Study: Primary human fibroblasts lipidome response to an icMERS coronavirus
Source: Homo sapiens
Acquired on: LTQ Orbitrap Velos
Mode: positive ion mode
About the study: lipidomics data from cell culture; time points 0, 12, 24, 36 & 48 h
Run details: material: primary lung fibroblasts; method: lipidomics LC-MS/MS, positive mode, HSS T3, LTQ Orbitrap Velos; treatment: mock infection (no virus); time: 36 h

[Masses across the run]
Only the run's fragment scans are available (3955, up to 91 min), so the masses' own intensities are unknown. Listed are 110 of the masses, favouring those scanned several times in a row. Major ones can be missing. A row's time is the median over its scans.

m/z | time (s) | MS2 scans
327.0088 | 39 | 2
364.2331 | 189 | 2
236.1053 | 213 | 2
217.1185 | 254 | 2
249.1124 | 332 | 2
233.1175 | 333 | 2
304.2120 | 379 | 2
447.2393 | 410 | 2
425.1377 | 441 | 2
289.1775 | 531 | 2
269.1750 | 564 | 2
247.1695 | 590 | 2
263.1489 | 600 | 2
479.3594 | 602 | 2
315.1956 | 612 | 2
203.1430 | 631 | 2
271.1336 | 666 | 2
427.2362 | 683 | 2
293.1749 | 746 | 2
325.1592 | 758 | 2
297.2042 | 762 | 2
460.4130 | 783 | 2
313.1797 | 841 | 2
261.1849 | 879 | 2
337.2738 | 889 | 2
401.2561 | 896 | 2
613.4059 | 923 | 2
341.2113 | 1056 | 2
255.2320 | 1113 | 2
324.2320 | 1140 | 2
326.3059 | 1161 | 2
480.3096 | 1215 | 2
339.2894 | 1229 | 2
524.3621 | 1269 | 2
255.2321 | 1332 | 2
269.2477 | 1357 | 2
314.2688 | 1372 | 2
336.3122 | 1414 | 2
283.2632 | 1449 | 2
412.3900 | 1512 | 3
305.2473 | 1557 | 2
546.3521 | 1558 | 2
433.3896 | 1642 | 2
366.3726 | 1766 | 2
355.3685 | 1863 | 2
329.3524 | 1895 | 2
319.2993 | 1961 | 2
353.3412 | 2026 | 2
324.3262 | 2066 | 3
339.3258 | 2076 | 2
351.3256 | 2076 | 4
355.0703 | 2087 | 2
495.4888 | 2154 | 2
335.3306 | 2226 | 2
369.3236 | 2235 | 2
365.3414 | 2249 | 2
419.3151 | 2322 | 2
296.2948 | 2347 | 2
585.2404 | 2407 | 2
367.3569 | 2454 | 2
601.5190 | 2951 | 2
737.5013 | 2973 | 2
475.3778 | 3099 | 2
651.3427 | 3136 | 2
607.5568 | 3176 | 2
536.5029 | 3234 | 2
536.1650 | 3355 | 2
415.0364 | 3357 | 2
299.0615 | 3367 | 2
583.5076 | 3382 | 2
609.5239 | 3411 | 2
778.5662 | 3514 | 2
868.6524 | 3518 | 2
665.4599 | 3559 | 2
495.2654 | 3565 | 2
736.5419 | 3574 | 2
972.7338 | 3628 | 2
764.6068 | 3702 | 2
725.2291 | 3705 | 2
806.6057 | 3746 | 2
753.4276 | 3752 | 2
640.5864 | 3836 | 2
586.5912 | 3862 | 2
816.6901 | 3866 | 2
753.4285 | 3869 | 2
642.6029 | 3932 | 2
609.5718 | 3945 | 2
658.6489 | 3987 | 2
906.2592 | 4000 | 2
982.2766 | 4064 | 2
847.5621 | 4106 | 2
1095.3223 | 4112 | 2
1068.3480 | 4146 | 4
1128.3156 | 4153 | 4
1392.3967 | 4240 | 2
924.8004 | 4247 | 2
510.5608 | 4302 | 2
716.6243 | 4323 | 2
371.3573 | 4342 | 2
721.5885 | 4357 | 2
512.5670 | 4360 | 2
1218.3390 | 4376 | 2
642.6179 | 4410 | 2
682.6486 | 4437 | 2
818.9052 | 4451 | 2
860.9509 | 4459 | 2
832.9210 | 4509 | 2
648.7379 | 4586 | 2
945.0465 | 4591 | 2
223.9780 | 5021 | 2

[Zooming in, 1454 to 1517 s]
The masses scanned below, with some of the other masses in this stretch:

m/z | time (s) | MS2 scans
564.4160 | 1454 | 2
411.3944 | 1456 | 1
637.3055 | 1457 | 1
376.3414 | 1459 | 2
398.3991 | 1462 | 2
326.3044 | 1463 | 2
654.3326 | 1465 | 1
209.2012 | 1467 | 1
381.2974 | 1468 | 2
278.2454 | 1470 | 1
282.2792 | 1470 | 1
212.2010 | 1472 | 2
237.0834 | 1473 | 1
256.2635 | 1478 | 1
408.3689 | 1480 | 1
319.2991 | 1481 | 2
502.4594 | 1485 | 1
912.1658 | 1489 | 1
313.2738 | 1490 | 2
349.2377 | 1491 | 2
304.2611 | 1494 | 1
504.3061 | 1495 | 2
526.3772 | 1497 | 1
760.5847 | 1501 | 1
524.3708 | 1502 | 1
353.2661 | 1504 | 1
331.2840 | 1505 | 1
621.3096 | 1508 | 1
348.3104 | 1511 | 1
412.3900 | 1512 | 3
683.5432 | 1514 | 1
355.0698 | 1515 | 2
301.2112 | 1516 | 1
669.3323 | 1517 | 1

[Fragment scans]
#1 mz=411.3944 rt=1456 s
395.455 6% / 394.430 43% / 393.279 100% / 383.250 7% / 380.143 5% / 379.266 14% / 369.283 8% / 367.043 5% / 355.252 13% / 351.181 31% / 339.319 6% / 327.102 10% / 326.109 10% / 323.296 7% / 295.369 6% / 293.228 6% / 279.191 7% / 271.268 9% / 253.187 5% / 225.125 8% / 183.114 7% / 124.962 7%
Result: Tentative composition C25H51N2O2+. This scan alone may not settle the call. Some main peaks are unassigned, so the spectrum may be mixed.

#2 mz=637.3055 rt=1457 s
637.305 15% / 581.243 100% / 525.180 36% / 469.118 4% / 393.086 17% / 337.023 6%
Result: Tentative formulas, best first: C29H49O15+, score 0.78. If right, neutral C29H48O15, [M+H]+. Assuming C29H49O15+: fragments: 581.243 C25H41O15+, 525.180 C21H33O15+, 469.118 C17H25O15+, 393.086 C11H21O15+. Losses from the precursor: C4H8 to 581.243.

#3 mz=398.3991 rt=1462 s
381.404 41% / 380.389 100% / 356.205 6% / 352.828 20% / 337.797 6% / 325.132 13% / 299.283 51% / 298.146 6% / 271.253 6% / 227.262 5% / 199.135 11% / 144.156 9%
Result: Ion formula C25H52NO2+; adduct and structure open. Estimated probability 0.95.
Peaks:
380.389 C25H50NO+ (loss of H2O)

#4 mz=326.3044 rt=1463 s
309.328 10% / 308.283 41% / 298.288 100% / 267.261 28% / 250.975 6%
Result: Ion formula C20H40NO2+; adduct and structure open. This scan alone may not settle the call.

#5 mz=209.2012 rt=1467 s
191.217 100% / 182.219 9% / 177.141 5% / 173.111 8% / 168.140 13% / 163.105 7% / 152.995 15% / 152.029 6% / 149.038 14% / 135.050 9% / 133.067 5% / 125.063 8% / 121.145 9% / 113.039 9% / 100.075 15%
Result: Not annotated.

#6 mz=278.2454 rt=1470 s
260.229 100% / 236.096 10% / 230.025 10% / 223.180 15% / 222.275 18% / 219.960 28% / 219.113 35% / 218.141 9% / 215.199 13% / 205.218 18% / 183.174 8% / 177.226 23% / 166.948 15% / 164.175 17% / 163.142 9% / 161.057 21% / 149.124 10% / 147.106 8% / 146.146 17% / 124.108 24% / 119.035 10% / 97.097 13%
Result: Tentative composition C16H33NNaO+. Another ion of the same compound would help confirm this. Some main peaks are unassigned, so the spectrum may be mixed.

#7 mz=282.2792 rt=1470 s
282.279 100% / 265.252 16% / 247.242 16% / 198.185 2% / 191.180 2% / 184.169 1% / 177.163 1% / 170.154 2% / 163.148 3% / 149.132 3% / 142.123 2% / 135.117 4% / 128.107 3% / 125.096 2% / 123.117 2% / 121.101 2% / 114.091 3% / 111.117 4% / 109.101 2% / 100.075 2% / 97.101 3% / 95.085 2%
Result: Tentatively the lipid FA 18:1 amide (C18H35NO, [M+H]+). Estimated probability 0.61.
Peaks:
95.085 C7H11+
97.101 C7H13+
100.075 C5H10NO+
109.101 C8H13+
111.117 C8H15+
114.091 C6H12NO+
121.101 C9H13+
123.117 C9H15+
125.096 C8H13O+
128.107 C7H14NO+
135.117 C10H15+
142.123 C8H16NO+
149.132 C11H17+
170.154 C10H20NO+
184.169 C11H22NO+ (loss of C7H14)
198.185 C12H24NO+ (loss of C6H12)
247.242 C18H31+ (loss of H2O + NH3)
265.252 C18H33O+ (loss of NH3)
282.279 precursor

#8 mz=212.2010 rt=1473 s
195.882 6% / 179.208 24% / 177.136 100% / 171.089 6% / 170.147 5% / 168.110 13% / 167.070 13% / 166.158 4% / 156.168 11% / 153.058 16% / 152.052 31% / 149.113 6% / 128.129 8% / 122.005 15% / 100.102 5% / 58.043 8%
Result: Tentative composition C13H26NO+. This scan alone may not settle the call. Some main peaks are unassigned, so the spectrum may be mixed.

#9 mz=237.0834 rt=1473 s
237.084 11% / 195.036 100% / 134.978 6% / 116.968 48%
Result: Likely inorganic or metal-containing ion. Estimated probability 0.93.

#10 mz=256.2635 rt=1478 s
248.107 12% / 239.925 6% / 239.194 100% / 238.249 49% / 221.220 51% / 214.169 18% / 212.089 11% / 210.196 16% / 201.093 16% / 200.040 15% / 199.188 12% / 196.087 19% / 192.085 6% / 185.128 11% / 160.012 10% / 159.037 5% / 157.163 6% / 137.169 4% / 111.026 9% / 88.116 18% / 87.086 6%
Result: Tentative composition C16H34NO+. Some main peaks are unassigned, so the spectrum may be mixed.

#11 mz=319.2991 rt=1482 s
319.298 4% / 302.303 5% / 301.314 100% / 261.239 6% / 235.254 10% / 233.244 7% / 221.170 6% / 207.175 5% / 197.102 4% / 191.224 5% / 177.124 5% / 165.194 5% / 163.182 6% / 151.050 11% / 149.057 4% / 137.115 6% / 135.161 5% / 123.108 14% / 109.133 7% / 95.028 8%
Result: Ion formula C22H39O+; adduct and structure open. This scan alone may not settle the call. Some main peaks are unassigned, so the spectrum may be mixed.

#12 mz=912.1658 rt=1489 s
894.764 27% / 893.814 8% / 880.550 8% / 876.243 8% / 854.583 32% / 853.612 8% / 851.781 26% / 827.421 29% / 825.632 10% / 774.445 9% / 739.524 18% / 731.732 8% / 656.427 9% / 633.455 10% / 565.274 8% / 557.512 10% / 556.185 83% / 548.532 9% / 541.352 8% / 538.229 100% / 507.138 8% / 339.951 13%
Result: Tentative composition C27H45N7O20P3S+.

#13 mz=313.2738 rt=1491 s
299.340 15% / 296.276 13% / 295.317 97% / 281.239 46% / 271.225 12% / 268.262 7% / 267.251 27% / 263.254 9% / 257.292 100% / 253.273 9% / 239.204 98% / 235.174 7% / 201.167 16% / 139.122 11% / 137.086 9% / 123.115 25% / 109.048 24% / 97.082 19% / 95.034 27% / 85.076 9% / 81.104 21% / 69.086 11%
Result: Ion formula C19H37O3+; adduct and structure open. This scan alone may not settle the call. Some main peaks are unassigned, so the spectrum may be mixed.

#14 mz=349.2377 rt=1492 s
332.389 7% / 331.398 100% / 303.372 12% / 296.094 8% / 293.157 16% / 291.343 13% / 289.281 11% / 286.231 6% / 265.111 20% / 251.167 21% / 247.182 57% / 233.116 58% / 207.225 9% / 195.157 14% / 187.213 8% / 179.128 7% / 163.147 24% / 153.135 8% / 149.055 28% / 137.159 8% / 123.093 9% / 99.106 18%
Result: Tentative composition C21H33O4+. Some main peaks are unassigned, so the spectrum may be mixed.

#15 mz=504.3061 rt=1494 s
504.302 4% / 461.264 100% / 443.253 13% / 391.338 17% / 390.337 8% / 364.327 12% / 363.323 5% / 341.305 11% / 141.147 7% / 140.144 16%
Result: Tentatively the lipid LPE 18:0 (C23H48NO7P, [M+Na]+). Estimated probability 0.65.
Peaks:
140.144 C9H18N+
341.305 C21H41O3+
363.323 C22H44NaO2+
443.253 C21H41NaO6P+ (loss of C2H7NO)
461.264 C21H43NaO7P+ (loss of C2H5N)
504.302 precursor

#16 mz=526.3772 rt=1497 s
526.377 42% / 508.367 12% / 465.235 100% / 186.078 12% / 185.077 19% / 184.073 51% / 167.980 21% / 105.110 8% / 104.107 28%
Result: Ion formula C26H55NO7P+; adduct and structure open. The selected precursor is its M+2 isotope peak.

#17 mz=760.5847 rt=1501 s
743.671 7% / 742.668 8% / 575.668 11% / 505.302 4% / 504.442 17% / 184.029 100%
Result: Likely the lipid PC 34:1 (C42H82NO8P, [M+H]+). Estimated probability 0.75.
Peaks:
184.029 C8H9O3P+•
504.442 C32H58NO3+

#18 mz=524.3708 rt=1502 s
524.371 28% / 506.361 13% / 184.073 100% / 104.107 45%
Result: Fragments are those of a lysophosphatidylcholine. Mass fits LPC 18:0, C26H54NO7P, as [M+H]+.
Peaks:
104.107 C5H14NO+
184.073 C5H15NO4P+
506.361 C26H53NO6P+ (loss of H2O)
524.371 precursor

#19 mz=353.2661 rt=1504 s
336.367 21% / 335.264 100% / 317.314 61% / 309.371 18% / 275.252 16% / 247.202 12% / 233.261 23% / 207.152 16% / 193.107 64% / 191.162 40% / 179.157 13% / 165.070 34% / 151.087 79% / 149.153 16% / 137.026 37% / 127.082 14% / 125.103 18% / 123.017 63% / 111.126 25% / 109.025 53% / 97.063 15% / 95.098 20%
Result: Tentative composition C19H38NaO4+. Another ion of the same compound would help confirm this.

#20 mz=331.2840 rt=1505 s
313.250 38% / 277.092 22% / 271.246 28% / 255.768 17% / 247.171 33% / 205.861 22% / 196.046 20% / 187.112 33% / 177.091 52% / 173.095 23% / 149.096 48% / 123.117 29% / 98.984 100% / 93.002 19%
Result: Tentative composition C19H39O4+.

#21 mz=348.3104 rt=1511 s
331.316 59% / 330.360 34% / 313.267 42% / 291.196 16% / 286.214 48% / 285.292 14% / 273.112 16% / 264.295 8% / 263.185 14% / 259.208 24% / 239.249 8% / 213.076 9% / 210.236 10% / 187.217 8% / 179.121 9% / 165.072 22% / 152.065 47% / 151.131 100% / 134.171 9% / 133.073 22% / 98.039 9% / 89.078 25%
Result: Tentative composition C19H42NO4+. This scan alone may not settle the call. Some main peaks are unassigned, so the spectrum may be mixed.

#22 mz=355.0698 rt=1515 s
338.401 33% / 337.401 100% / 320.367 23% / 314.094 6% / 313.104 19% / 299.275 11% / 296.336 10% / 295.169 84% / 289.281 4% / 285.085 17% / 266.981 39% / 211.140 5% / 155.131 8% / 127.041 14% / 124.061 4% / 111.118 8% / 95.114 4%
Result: Likely siloxane background ion. This scan alone may not settle the call. Estimated probability 0.93.

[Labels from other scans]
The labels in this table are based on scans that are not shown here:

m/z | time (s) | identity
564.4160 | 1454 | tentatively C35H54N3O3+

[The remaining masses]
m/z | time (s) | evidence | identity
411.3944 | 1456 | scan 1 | tentatively C25H51N2O2+ (the spectrum may be mixed)
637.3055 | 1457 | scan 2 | unknown
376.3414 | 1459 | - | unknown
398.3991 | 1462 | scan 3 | C25H52NO2+
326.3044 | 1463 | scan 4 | probably C20H40NO2+
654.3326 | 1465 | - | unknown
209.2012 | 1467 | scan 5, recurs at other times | unknown (perhaps background, or a peak's tail)
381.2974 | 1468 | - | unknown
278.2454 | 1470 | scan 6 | tentatively C16H33NNaO+ (the spectrum may be mixed)
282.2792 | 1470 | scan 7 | tentatively FA 18:1 amide, C18H35NO [M+H]+, usually a lab contaminant
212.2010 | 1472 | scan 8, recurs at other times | tentatively C13H26NO+ (the spectrum may be mixed) (perhaps background, or a peak's tail)
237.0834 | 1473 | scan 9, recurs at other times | probably an inorganic or metal-containing ion (perhaps background, or a peak's tail)
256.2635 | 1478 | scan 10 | tentatively C16H34NO+ (the spectrum may be mixed)
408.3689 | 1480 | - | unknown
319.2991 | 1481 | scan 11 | probably C22H39O+ (the spectrum may be mixed)
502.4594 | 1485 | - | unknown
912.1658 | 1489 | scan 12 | tentatively C27H45N7O20P3S+
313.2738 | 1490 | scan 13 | probably C19H37O3+ (the spectrum may be mixed)
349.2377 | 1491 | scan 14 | tentatively C21H33O4+ (the spectrum may be mixed)
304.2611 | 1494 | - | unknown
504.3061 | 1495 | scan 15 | tentatively LPE 18:0, C23H48NO7P [M+Na]+
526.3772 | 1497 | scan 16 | perhaps an isotope peak of C26H55NO7P+
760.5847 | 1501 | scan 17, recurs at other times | likely PC 34:1, C42H82NO8P [M+H]+ (perhaps background, or a peak's tail)
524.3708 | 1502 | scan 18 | LPC 18:0, C26H54NO7P [M+H]+
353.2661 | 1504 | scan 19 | tentatively C19H38NaO4+
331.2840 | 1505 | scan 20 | tentatively C19H39O4+
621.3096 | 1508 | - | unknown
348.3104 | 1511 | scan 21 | tentatively C19H42NO4+ (the spectrum may be mixed)
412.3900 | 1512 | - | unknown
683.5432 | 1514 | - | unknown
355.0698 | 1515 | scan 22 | probably a siloxane background ion
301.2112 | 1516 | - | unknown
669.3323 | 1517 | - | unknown